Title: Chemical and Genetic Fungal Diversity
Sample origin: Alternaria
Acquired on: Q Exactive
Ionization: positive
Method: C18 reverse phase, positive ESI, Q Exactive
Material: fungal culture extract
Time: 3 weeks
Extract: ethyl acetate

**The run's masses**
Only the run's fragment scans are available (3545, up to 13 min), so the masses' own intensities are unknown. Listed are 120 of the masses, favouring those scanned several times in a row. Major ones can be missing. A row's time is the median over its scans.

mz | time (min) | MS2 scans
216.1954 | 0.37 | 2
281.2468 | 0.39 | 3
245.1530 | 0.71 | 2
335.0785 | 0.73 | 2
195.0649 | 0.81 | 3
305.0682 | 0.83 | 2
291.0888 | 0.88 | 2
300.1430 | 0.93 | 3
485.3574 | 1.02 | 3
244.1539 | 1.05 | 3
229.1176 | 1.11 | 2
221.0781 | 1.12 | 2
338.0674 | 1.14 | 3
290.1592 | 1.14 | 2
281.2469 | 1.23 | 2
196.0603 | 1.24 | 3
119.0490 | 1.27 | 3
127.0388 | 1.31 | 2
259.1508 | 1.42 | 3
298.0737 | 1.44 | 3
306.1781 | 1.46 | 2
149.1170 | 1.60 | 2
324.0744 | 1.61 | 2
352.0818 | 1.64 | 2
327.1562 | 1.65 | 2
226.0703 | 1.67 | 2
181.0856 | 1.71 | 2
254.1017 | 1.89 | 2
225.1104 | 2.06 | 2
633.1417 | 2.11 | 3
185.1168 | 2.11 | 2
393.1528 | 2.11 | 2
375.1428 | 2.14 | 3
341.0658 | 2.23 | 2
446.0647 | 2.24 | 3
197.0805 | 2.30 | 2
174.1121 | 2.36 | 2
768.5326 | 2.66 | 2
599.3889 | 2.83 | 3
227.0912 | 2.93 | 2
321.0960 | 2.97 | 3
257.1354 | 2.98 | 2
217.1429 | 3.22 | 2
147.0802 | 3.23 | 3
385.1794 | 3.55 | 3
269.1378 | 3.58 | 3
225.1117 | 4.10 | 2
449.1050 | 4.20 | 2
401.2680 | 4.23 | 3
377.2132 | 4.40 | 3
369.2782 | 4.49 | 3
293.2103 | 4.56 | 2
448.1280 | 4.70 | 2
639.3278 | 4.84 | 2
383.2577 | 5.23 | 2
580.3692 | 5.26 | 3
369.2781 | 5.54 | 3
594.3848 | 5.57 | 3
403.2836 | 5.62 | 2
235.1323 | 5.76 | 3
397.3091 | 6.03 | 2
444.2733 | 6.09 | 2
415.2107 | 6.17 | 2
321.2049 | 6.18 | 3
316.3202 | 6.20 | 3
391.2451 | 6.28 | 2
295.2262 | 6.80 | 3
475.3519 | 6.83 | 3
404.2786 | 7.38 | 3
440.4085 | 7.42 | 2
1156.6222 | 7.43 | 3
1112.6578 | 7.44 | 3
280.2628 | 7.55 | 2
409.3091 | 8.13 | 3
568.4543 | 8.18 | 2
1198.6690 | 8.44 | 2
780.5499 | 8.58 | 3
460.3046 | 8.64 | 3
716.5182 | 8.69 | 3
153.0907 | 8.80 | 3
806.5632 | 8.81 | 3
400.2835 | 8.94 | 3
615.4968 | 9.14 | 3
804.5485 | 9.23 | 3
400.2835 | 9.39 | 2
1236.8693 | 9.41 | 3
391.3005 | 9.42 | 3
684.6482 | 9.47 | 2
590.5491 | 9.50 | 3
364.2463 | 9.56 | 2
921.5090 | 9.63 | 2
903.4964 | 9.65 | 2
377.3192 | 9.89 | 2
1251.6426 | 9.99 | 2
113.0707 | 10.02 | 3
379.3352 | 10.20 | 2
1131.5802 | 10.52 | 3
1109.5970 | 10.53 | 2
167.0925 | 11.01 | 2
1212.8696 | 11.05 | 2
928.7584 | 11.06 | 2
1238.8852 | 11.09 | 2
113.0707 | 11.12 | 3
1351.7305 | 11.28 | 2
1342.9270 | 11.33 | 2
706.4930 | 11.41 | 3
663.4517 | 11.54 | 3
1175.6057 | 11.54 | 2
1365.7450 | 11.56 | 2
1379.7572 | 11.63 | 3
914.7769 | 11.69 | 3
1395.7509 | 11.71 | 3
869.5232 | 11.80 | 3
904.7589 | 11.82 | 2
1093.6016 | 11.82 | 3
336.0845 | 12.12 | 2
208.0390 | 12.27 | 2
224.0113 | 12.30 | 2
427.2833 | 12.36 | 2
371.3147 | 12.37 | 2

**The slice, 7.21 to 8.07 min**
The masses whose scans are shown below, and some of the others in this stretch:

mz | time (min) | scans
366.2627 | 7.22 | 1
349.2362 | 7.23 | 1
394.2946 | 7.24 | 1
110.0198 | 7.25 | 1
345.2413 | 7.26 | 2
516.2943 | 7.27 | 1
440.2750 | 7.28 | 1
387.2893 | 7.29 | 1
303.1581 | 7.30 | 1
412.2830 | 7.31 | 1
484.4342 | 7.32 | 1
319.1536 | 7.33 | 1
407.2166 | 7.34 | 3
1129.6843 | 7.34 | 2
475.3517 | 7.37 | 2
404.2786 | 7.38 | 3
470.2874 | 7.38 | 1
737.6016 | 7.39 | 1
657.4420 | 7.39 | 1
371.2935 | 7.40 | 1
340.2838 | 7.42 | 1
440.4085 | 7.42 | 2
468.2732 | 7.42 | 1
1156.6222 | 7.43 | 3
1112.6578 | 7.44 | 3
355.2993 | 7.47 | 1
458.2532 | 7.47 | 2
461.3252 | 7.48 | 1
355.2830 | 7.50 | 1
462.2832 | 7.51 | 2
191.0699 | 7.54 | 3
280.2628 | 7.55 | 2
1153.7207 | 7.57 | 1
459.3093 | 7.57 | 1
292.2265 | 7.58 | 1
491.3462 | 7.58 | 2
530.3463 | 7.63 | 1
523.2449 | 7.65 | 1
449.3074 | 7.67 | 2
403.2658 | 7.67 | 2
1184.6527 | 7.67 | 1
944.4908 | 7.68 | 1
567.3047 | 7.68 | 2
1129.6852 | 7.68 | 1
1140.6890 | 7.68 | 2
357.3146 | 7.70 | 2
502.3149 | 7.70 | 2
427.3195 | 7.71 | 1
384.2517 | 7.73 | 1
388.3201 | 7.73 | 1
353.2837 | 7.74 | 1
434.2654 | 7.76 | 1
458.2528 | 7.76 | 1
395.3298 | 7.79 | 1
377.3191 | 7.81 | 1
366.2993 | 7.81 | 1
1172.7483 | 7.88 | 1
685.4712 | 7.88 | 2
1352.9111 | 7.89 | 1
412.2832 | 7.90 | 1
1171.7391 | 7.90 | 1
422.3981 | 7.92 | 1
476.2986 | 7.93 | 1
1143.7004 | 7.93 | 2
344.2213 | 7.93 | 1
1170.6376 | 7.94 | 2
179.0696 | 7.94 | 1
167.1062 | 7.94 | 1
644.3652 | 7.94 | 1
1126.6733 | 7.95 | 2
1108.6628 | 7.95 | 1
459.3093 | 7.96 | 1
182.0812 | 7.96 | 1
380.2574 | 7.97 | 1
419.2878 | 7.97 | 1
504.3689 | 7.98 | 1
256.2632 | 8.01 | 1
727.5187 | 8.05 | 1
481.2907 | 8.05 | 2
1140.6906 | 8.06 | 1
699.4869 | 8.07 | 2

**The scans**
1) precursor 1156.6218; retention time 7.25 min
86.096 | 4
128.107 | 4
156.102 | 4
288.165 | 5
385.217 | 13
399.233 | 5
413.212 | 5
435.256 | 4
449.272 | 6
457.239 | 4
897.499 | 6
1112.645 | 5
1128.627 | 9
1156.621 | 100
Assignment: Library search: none. No confident formula. Losses from the precursor: CO to 1128.627. Fragments with one fitting formula: 156.102 C8H14NO2+, 128.107 C7H14NO+, 86.096 C5H12N+. Commonly read as 86.096 (leucine or isoleucine immonium), though other structures fit.

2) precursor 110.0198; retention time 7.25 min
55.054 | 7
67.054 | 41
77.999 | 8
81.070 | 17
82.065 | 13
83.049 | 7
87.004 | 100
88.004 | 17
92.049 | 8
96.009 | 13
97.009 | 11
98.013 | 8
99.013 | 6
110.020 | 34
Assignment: Likely inorganic or metal-containing ion. This scan alone may not settle the call. (p = 0.89)

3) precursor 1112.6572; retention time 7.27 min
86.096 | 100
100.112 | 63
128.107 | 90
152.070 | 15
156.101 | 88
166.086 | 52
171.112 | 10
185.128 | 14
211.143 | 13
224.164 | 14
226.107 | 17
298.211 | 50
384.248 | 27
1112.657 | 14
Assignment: Tentatively CCC(C)C1C(=O)N(C)C(C(C)CC)C(=O)NCC(=O)N(C)C(C(C)C)C(=O)NC(Cc2ccc(O)cc2)C(=O)OC(C)C(=O)N2CCCCC2C(=O)N(C)C(C(C)C)C(=O)NC(C(C)C)C(=O)N(C)C(CC(=O)O)C(=O)N1C or a related isomer (C56H89N9O14, [M+H]+). (p = 0.52). Likely class: Peptidomimetics.
Peaks: m/z 1112.657 precursor | m/z 384.248 C19H34N3O5+ | m/z 298.211 C15H28N3O3+ | m/z 226.107 C11H16NO4+ | m/z 224.164 C13H22NO2+ | m/z 211.143 C11H19N2O2+ | m/z 185.128 C9H17N2O2+ | m/z 171.112 C8H15N2O2+ | m/z 166.086 C9H12NO2+ | m/z 156.101 C8H14NO2+ | m/z 152.070 C8H10NO2+ | m/z 128.107 C7H14NO+ | m/z 100.112 C6H14N+ | m/z 86.096 C5H12N+

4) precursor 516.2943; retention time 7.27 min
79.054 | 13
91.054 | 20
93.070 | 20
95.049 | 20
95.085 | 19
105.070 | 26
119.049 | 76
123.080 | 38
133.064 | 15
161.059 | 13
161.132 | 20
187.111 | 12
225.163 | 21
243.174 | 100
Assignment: Best ion formula, uncertain: C29H42NO7+. (p = 0.81).
Peaks: m/z 243.174 C17H23O+ | m/z 225.163 C17H21+ | m/z 187.111 C13H15O+ | m/z 161.132 C12H17+ | m/z 161.059 C10H9O2+ | m/z 133.064 C9H9O+ | m/z 123.080 C8H11O+ | m/z 119.049 C8H7O+ | m/z 105.070 C8H9+ | m/z 95.085 C7H11+ | m/z 95.049 C6H7O+ | m/z 93.070 C7H9+ | m/z 91.054 C7H7+ | m/z 79.054 C6H7+

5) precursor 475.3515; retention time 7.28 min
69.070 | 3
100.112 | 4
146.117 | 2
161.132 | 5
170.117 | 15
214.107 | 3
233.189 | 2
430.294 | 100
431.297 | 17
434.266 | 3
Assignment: Best ion formula, uncertain: C28H47N2O4+. (p = 0.63).
Peaks: m/z 430.294 C26H40NO4+ (C2H7N lost) | m/z 170.117 C9H16NO2+ | m/z 161.132 C12H17+

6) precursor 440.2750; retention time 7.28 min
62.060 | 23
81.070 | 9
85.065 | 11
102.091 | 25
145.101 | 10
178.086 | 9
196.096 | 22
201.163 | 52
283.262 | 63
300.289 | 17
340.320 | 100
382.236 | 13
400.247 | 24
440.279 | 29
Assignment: Best ion formula, uncertain: C25H39NNaO4+. Another ion of the same compound would help confirm this. (p = 0.56).
Peaks: m/z 440.279 precursor | m/z 283.262 C18H35O2+ | m/z 201.163 C15H21+ | m/z 196.096 C10H14NO3+ | m/z 178.086 C10H12NO2+ | m/z 145.101 C11H13+ | m/z 102.091 C5H12NO+ | m/z 85.065 C5H9O+ | m/z 81.070 C6H9+ | m/z 62.060 C2H8NO+

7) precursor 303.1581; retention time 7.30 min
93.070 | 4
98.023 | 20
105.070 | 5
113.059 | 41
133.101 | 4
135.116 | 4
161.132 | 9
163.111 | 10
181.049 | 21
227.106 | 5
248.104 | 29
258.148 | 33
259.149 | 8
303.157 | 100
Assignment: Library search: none. No confident formula. Fragments with one fitting formula: 163.111 C11H15O+, 161.132 C12H17+, 135.116 C10H15+, 133.101 C10H13+, 113.059 C6H9O2+, 105.070 C8H9+, 98.023 C4H4NO2+, 93.070 C7H9+.

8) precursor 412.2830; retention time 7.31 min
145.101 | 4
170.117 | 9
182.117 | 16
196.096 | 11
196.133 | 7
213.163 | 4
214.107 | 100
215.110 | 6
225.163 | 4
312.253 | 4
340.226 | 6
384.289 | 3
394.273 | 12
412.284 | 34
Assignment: Ion formula C26H38NO3+; adduct and structure open. Some main peaks are unassigned, so the spectrum may be mixed.

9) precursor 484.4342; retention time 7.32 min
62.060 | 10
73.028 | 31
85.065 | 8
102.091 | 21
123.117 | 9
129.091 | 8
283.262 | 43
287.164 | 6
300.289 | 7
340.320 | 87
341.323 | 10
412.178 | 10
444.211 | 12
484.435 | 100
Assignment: Best ion formula, uncertain: C29H58NO4+. (p = 0.88).
Peaks: m/z 484.435 precursor | m/z 340.320 C21H42NO2+ | m/z 300.289 C18H38NO2+ | m/z 283.262 C18H35O2+ | m/z 129.091 C7H13O2+ | m/z 123.117 C9H15+ | m/z 102.091 C5H12NO+ | m/z 85.065 C5H9O+ | m/z 73.028 C3H5O2+ | m/z 62.060 C2H8NO+

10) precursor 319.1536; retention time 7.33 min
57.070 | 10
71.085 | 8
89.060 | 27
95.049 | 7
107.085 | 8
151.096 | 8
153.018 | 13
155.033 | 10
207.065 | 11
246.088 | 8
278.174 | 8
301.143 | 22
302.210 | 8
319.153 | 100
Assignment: Ion formula C18H23O5+; adduct and structure open. This scan alone may not settle the call. (p = 0.94).
Peaks: m/z 319.153 precursor | m/z 301.143 C18H21O4+ (H2O lost) | m/z 246.088 C14H14O4+• | m/z 207.065 C11H11O4+ | m/z 155.033 C7H7O4+ | m/z 153.018 C7H5O4+ | m/z 151.096 C6H15O4+ | m/z 107.085 C8H11+ | m/z 95.049 C6H7O+ | m/z 71.085 C5H11+ | m/z 57.070 C4H9+

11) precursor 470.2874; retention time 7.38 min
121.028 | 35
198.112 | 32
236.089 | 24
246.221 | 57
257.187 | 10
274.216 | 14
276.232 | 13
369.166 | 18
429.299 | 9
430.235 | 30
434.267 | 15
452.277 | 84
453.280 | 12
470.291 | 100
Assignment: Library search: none. Tentative formulas, best first: C21H45NO8P+, score 0.49; C26H41NNaO5+, score 0.09. Losses from the precursor: H2O to 452.277, 2 H2O to 434.267.

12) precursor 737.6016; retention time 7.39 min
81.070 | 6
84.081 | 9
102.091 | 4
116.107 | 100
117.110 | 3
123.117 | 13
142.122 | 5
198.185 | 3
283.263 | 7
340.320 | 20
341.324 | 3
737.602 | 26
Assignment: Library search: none. Tentative formulas, best first: C43H81N2O7+, score 0.79. Assuming C43H81N2O7+: peaks explained: 340.320 C21H42NO2+, 283.263 C18H35O2+, 142.122 C8H16NO+, 123.117 C9H15+, 116.107 C6H14NO+, 84.081 C5H10N+, 81.070 C6H9+.

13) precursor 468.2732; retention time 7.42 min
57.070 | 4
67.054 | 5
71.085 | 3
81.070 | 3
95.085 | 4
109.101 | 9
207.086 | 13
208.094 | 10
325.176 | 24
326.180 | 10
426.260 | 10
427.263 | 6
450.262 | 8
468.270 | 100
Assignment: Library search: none. No confident formula. Losses from the precursor: H2O to 450.262. Fragments with one fitting formula: 109.101 C8H13+, 95.085 C7H11+, 81.070 C6H9+, 71.085 C5H11+, 67.054 C5H7+, 57.070 C4H9+.

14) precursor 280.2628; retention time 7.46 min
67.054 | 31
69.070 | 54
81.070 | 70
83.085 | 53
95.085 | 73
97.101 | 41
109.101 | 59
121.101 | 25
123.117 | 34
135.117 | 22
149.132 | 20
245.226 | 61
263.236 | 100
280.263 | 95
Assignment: Tentatively the lipid FA 18:2 amide (C18H33NO, [M+H]+). (p = 0.66).
Peaks: m/z 280.263 precursor | m/z 263.236 C18H31O+ (NH3 lost) | m/z 245.226 C18H29+ (H2O + NH3 lost) | m/z 149.132 C11H17+ | m/z 135.117 C10H15+ | m/z 123.117 C9H15+ | m/z 121.101 C9H13+ | m/z 109.101 C8H13+ | m/z 97.101 C7H13+ | m/z 95.085 C7H11+ | m/z 83.085 C6H11+ | m/z 81.070 C6H9+ | m/z 69.070 C5H9+ | m/z 67.054 C5H7+

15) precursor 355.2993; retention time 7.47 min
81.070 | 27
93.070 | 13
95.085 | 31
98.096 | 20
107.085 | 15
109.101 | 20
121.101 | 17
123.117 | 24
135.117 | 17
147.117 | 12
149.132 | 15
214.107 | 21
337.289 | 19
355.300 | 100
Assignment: Best ion formula, uncertain: C25H39O+. This scan alone may not settle the call. (p = 0.87).
Peaks: m/z 355.300 precursor | m/z 337.289 C25H37+ (H2O lost) | m/z 149.132 C11H17+ | m/z 147.117 C11H15+ | m/z 135.117 C10H15+ | m/z 123.117 C9H15+ | m/z 121.101 C9H13+ | m/z 109.101 C8H13+ | m/z 107.085 C8H11+ | m/z 95.085 C7H11+ | m/z 93.070 C7H9+ | m/z 81.070 C6H9+

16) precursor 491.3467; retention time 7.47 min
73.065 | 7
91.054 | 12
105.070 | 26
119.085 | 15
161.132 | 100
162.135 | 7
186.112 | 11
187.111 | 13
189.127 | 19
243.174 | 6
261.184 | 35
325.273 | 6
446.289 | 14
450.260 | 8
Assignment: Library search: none. Tentative formulas, best first: C28H47N2O5+, score 0.68. Assuming C28H47N2O5+: assigned ions: 446.289 C26H40NO5+, 325.273 C20H37O3+, 261.184 C17H25O2+, 243.174 C17H23O+, 189.127 C13H17O+, 187.111 C13H15O+, 186.112 C9H16NO3+, 161.132 C12H17+, 119.085 C9H11+, 105.070 C8H9+, 91.054 C7H7+, 73.065 C4H9O+. Losses from the precursor: C2H7N to 446.289.

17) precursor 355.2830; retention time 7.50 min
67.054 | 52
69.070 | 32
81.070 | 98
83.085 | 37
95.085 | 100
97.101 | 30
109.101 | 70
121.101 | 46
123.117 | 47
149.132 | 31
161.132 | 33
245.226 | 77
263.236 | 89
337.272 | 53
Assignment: C21H39O4+; most likely C21H38O4 as [M+H]+. No structure assigned. (p = 0.97).
Peaks: m/z 337.272 C21H37O3+ (H2O lost) | m/z 263.236 C18H31O+ (C3H8O3 lost) | m/z 245.226 C18H29+ | m/z 161.132 C12H17+ | m/z 149.132 C11H17+ | m/z 123.117 C9H15+ | m/z 121.101 C9H13+ | m/z 109.101 C8H13+ | m/z 97.101 C7H13+ | m/z 95.085 C7H11+ | m/z 83.085 C6H11+ | m/z 81.070 C6H9+ | m/z 69.070 C5H9+ | m/z 67.054 C5H7+

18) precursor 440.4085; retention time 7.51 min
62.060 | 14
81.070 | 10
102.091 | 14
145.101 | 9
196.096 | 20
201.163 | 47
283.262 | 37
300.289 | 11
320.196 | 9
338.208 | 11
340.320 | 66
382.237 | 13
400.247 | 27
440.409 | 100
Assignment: Best ion formula, uncertain: C27H54NO3+. (p = 0.56).
Structure candidates for C27H53NO3 [M+H]+, most likely first: 0.14 CCCCCCCCCCCCCCCC(=O)OCCN1C(C)(C)CC(O)CC1(C)C (in silico) | 0.86 something else
Peaks: m/z 440.409 precursor | m/z 340.320 C21H42NO2+ | m/z 300.289 C18H38NO2+ | m/z 283.262 C18H35O2+ | m/z 201.163 C15H21+ | m/z 145.101 C11H13+ | m/z 102.091 C5H12NO+ | m/z 81.070 C6H9+ | m/z 62.060 C2H8NO+

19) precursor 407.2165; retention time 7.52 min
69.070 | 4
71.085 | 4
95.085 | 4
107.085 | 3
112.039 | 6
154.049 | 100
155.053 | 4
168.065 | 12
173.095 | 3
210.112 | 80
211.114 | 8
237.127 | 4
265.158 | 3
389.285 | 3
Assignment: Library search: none. Tentative formulas, best first: C21H31N2O6+, score 0.28. Fragments with one fitting formula: 168.065 C8H10NO3+, 154.049 C7H8NO3+, 112.039 C5H6NO2+.

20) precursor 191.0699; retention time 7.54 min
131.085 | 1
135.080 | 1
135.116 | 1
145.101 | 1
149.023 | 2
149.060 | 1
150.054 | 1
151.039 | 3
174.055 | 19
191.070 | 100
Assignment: Probably not a sample metabolite as such: calcium adduct ion, CaC5H15N2O3+. (p = 0.74)

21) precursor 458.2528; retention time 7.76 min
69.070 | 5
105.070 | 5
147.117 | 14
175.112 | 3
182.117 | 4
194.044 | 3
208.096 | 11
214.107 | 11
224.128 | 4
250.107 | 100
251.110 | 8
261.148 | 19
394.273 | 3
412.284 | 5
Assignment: Best ion formula, uncertain: C26H36NO6+. (p = 0.63).
Peaks: m/z 261.148 C16H21O3+ | m/z 250.107 C13H16NO4+ | m/z 224.128 C12H18NO3+ | m/z 214.107 C10H16NO4+ | m/z 208.096 C11H14NO3+ | m/z 182.117 C10H16NO2+ | m/z 147.117 C11H15+ | m/z 105.070 C8H9+ | m/z 69.070 C5H9+

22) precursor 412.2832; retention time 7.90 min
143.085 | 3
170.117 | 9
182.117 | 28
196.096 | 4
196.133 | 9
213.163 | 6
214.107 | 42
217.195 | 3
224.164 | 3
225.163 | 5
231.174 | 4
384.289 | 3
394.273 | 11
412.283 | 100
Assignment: Ion formula C26H38NO3+; adduct and structure open. (p = 0.99).
Peaks: m/z 412.283 precursor | m/z 394.273 C26H36NO2+ (H2O lost) | m/z 384.289 C25H38NO2+ (CO lost) | m/z 231.174 C16H23O+ | m/z 225.163 C17H21+ | m/z 224.164 C13H22NO2+ | m/z 217.195 C16H25+ | m/z 213.163 C16H21+ | m/z 196.133 C11H18NO2+ | m/z 196.096 C10H14NO3+ | m/z 182.117 C10H16NO2+ | m/z 170.117 C9H16NO2+ | m/z 143.085 C11H11+

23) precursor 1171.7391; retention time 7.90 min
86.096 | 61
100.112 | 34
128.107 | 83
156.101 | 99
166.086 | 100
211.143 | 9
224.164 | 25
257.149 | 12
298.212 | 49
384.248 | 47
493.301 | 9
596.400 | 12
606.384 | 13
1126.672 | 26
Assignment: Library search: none. No confident formula. Fragments with one fitting formula: 156.101 C8H14NO2+, 128.107 C7H14NO+, 100.112 C6H14N+, 86.096 C5H12N+. Commonly read as 86.096 (leucine or isoleucine immonium), though other structures fit.

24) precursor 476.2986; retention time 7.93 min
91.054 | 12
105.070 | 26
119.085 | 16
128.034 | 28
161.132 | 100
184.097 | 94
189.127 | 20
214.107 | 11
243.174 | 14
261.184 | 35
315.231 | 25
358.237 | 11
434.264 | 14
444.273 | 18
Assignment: C27H42NO6+; most likely C27H41NO6 as [M+H]+. No structure assigned. (p = 0.82).
Peaks: m/z 444.273 C26H38NO5+ (CH4O lost) | m/z 434.264 C25H38O6+• | m/z 358.237 C22H32NO3+ | m/z 315.231 C21H31O2+ | m/z 261.184 C17H25O2+ | m/z 243.174 C17H23O+ | m/z 214.107 C10H16NO4+ | m/z 189.127 C13H17O+ | m/z 184.097 C9H14NO3+ | m/z 161.132 C12H17+ | m/z 128.034 C5H6NO3+ | m/z 119.085 C9H11+ | m/z 105.070 C8H9+ | m/z 91.054 C7H7+

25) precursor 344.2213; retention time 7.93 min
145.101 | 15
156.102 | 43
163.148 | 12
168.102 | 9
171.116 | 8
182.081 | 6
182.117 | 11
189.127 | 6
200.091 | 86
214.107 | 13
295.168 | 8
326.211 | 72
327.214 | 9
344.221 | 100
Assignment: C21H30NO3+; most likely C21H29NO3 as [M+H]+. No structure assigned. (p = 0.77).
Peaks: m/z 344.221 precursor | m/z 326.211 C21H28NO2+ (H2O lost) | m/z 295.168 C20H23O2+ | m/z 189.127 C13H17O+ | m/z 182.117 C10H16NO2+ | m/z 182.081 C9H12NO3+ | m/z 171.116 C13H15+ | m/z 168.102 C9H14NO2+ | m/z 163.148 C12H19+ | m/z 156.102 C8H14NO2+ | m/z 145.101 C11H13+

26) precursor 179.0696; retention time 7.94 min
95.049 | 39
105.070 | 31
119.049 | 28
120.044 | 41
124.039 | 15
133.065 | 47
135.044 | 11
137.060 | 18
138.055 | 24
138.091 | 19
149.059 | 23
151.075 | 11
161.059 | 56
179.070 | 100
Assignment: C10H11O3+; most likely C10H10O3 as [M+H]+. No structure assigned. (p = 0.87).
Peaks: m/z 179.070 precursor | m/z 161.059 C10H9O2+ (H2O lost) | m/z 151.075 C9H11O2+ (CO lost) | m/z 149.059 C9H9O2+ (CH2O lost) | m/z 137.060 C8H9O2+ (C2H2O lost) | m/z 135.044 C8H7O2+ (C2H4O lost) | m/z 133.065 C9H9O+ (CH2O2 lost) | m/z 119.049 C8H7O+ (C2H4O2 lost) | m/z 105.070 C8H9+ (C2H2O3 lost) | m/z 95.049 C6H7O+ (C4H4O2 lost)

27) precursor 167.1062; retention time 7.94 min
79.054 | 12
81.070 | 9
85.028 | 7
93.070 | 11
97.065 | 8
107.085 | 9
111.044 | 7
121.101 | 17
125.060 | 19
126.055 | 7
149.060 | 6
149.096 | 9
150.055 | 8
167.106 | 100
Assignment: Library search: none. No confident formula. Losses from the precursor: H2O to 149.096, C3H6 to 125.060, CH2O2 to 121.101, C2H4O2 to 107.085. Fragments with one fitting formula: 149.096 C10H13O+, 125.060 C7H9O2+, 121.101 C9H13+, 111.044 C6H7O2+, 107.085 C8H11+, 97.065 C6H9O+, 93.070 C7H9+, 85.028 C4H5O2+, 81.070 C6H9+, 79.054 C6H7+.

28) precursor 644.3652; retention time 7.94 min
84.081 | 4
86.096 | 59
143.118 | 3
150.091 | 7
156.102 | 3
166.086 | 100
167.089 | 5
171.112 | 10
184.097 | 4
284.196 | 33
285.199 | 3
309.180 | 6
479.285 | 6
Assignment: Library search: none. No confident formula. Fragments with one fitting formula: 171.112 C8H15N2O2+, 150.091 C9H12NO+, 86.096 C5H12N+. Commonly read as 86.096 (leucine or isoleucine immonium), though other structures fit.

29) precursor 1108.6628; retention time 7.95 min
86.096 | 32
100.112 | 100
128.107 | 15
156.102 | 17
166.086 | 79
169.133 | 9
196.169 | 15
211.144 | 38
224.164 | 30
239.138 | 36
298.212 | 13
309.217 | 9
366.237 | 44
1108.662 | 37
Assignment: Best ion formula, uncertain: C68H90N3O10+. Another ion of the same compound would help confirm this. (p = 0.70).
Peaks: m/z 1108.662 precursor | m/z 366.237 C19H32N3O4+ | m/z 309.217 C17H29N2O3+ | m/z 298.212 C15H28N3O3+ | m/z 239.138 C12H19N2O3+ | m/z 224.164 C13H22NO2+ | m/z 211.144 C11H19N2O2+ | m/z 196.169 C12H22NO+ | m/z 169.133 C9H17N2O+ | m/z 166.086 C9H12NO2+ | m/z 156.102 C8H14NO2+ | m/z 128.107 C7H14NO+ | m/z 100.112 C6H14N+ | m/z 86.096 C5H12N+

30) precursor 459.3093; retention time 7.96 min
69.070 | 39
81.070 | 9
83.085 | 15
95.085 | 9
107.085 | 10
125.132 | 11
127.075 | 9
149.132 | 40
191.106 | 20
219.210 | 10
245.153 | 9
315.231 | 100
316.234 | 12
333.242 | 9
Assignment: Tentatively Chaxine B, CC(C)C(C)C=CC(C)C1CCC2C(=CC(=O)OC3(C)CCC(O)CC3=O)C(=O)CCC21C or a related isomer (C28H42O5, [M+H]+). (p = 0.51). Likely class: Prenol lipids.
Structure candidates for C28H42O5 [M+H]+, most likely first: 0.41 Chaxine B, CC(C)C(C)C=CC(C)C1CCC2C(=CC(=O)OC3(C)CCC(O)CC3=O)C(=O)CCC21C | 0.16 CC(C)C(C)C=CC(C)C1CCC2C(=CC(=O)OC3CCC(C)(O)C(=O)C3)C(=O)CCC21C | 0.43 something else
Peaks: m/z 333.242 C21H33O3+ | m/z 315.231 C21H31O2+ | m/z 245.153 C16H21O2+ | m/z 219.210 C16H27+ | m/z 191.106 C12H15O2+ | m/z 149.132 C11H17+ | m/z 127.075 C7H11O2+ | m/z 125.132 C9H17+ | m/z 107.085 C8H11+ | m/z 95.085 C7H11+ | m/z 83.085 C6H11+ | m/z 81.070 C6H9+ | m/z 69.070 C5H9+

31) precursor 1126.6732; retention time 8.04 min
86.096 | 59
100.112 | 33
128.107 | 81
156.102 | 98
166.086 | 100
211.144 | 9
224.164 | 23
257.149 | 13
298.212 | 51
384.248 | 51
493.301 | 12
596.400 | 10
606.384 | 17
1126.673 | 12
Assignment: Tentatively SDZ 90-215, CCC(C)C1C(=O)N(C)C(C(C)CC)C(=O)NCC(=O)N(C)C(C(C)C)C(=O)NC(Cc2ccc(OC)cc2)C(=O)OC(C)C(=O)N2CCCCC2C(=O)N(C)C(C(C)C)C(=O)NC(C(C)C)C(=O)N(C)C(CC(=O)O)C(=O)N1C or a related isomer (C57H91N9O14, [M+H]+). (p = 0.52). Likely class: Peptidomimetics.
Structure candidates for C57H91N9O14 [M+H]+, most likely first: 0.39 SDZ 90-215, CCC(C)C1C(=O)N(C)C(C(C)CC)C(=O)NCC(=O)N(C)C(C(C)C)C(=O)NC(Cc2ccc(OC)cc2)C(=O)OC(C)C(=O)N2CCCCC2C(=O)N(C)C(C(C)C)C(=O)NC(C(C)C)C(=O)N(C)C(CC(=O)O)C(=O)N1C | 0.61 something else
Peaks: m/z 1126.673 precursor | m/z 384.248 C19H34N3O5+ | m/z 298.212 C15H28N3O3+ | m/z 257.149 C12H21N2O4+ | m/z 224.164 C13H22NO2+ | m/z 211.144 C11H19N2O2+ | m/z 166.086 C9H12NO2+ | m/z 156.102 C8H14NO2+ | m/z 128.107 C7H14NO+ | m/z 100.112 C6H14N+ | m/z 86.096 C5H12N+

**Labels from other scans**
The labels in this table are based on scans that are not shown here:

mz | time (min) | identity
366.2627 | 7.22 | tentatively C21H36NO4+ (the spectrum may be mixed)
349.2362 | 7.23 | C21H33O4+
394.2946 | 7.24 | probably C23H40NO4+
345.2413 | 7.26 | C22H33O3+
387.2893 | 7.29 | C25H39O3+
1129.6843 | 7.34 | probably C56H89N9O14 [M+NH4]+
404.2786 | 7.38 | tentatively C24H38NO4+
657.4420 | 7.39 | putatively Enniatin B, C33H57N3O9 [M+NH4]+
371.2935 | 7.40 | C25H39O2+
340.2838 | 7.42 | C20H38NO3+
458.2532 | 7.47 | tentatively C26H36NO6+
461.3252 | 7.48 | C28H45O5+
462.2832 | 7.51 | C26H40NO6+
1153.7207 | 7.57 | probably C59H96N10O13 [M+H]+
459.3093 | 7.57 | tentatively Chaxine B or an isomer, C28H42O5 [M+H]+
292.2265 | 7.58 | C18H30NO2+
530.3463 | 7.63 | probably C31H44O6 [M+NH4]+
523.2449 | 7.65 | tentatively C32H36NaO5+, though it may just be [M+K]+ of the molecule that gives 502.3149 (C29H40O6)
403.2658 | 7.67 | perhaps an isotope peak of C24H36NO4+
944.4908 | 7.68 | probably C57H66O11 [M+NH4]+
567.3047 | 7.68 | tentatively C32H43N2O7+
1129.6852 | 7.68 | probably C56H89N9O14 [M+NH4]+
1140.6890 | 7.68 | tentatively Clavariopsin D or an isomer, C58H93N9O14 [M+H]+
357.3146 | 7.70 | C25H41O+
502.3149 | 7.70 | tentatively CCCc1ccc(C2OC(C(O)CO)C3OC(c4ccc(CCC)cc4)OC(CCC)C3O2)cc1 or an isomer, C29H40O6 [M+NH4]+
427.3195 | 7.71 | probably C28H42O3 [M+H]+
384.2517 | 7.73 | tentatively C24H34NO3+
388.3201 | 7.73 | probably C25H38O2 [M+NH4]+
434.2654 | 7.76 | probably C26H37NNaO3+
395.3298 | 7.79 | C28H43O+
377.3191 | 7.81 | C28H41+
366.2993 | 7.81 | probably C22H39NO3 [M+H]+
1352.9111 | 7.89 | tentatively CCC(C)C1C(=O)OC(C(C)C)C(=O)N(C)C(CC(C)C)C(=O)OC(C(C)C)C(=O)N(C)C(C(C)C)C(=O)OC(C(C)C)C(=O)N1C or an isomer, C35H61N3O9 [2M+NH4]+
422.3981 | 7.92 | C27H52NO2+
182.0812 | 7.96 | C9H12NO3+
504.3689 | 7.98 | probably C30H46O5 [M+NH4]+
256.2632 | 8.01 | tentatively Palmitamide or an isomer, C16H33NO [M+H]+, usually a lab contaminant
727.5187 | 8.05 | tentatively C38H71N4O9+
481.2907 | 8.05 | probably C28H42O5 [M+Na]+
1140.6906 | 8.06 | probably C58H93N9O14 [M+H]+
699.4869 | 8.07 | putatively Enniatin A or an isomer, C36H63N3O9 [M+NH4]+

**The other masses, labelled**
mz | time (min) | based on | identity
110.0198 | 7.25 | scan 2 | probably an inorganic or metal-containing ion
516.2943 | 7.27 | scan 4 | tentatively C29H42NO7+
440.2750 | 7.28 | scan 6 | tentatively C25H39NNaO4+
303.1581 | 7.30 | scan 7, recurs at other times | not assigned (perhaps background, or a peak's tail)
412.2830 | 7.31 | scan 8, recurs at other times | probably C26H38NO3+ (the spectrum may be mixed) (perhaps background, or a peak's tail)
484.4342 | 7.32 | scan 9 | tentatively C29H58NO4+
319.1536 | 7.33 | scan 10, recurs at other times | probably C18H23O5+ (perhaps background, or a peak's tail)
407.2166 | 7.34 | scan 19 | not assigned
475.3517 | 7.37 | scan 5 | tentatively C28H47N2O4+
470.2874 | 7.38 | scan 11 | not assigned
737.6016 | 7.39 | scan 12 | not assigned
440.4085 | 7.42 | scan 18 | tentatively C27H54NO3+
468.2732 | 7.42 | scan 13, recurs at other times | not assigned (perhaps background, or a peak's tail)
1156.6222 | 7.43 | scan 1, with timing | probably [M+2Na-H]+ of the molecule that gives 1112.6578 (C56H89N9O14)
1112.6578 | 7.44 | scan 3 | tentatively CCC(C)C1C(=O)N(C)C(C(C)CC)C(=O)NCC(=O)N(C)C(C(C)C)C(=O)NC(Cc2ccc(O)cc2)C(=O)OC(C)C(=O)N2CCCCC2C(=O)N(C)C(C(C)C)C(=O)NC(C(C)C)C(=O)N(C)C(CC(=O)O)C(=O)N1C or an isomer, C56H89N9O14 [M+H]+
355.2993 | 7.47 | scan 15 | tentatively C25H39O+
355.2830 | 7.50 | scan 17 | probably C21H38O4 [M+H]+
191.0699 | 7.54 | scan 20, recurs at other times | probably a calcium adduct ion (perhaps background, or a peak's tail)
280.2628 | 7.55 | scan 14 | tentatively FA 18:2 amide, C18H33NO [M+H]+
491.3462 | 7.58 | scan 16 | not assigned
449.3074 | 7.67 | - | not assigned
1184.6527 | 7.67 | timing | probably [M+2Na-H]+ of the molecule that gives 1140.6890 (tentatively Clavariopsin D or an isomer)
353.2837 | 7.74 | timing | probably [M+H-H2O]+ of the molecule that gives 388.3201 (C25H38O2)
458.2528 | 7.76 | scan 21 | tentatively C26H36NO6+
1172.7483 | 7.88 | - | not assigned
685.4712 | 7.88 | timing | probably [M+NH4]+ of the molecule that gives 1352.9111 (C35H61N3O9)
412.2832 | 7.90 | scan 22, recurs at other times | C26H38NO3+ (perhaps background, or a peak's tail)
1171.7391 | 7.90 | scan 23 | not assigned
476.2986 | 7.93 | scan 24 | probably C27H41NO6 [M+H]+
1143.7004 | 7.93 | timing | probably [M+NH4]+ of the molecule that gives 1126.6733 (tentatively SDZ 90-215 or an isomer)
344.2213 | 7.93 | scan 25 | probably C21H29NO3 [M+H]+
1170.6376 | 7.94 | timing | probably [M+2Na-H]+ of the molecule that gives 1126.6733 (tentatively SDZ 90-215 or an isomer)
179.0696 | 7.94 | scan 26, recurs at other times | probably C10H10O3 [M+H]+ (perhaps background, or a peak's tail)
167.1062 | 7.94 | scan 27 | not assigned
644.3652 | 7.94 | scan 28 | not assigned
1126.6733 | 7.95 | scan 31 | tentatively SDZ 90-215 or an isomer, C57H91N9O14 [M+H]+
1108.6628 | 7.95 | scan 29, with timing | tentatively C68H90N3O10+, though it may just be [M+H-H2O]+ of the molecule that gives 1126.6733 (tentatively SDZ 90-215 or an isomer)
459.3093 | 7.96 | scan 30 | tentatively Chaxine B or an isomer, C28H42O5 [M+H]+
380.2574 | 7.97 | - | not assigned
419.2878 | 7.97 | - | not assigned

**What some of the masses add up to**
- At 7.44 min, 2 masses probably come from one molecule, tentatively CCC(C)C1C(=O)N(C)C(C(C)CC)C(=O)NCC(=O)N(C)C(C(C)C)C(=O)NC(Cc2ccc(O)cc2)C(=O)OC(C)C(=O)N2CCCCC2C(=O)N(C)C(C(C)C)C(=O)NC(C(C)C)C(=O)N(C)C(CC(=O)O)C(=O)N1C or an isomer (C56H89N9O14): 1112.6578 [M+H]+ and 1156.6222 [M+2Na-H]+.
- At 7.68 min, 2 masses probably come from one molecule, tentatively Clavariopsin D or an isomer (C58H93N9O14): 1140.6890 [M+H]+ and 1184.6527 [M+2Na-H]+.
- At 7.73 min, 2 masses probably come from one molecule, C25H38O2: 388.3201 [M+NH4]+ and 353.2837 [M+H-H2O]+.
- At 7.89 min, 2 masses probably come from one molecule, tentatively CCC(C)C1C(=O)OC(C(C)C)C(=O)N(C)C(CC(C)C)C(=O)OC(C(C)C)C(=O)N(C)C(C(C)C)C(=O)OC(C(C)C)C(=O)N1C or an isomer (C35H61N3O9): 1352.9111 [2M+NH4]+ and 685.4712 [M+NH4]+.
- At 7.95 min, 3 masses probably come from one molecule, tentatively SDZ 90-215 or an isomer (C57H91N9O14): 1126.6733 [M+H]+, 1143.7004 [M+NH4]+ and 1170.6376 [M+2Na-H]+.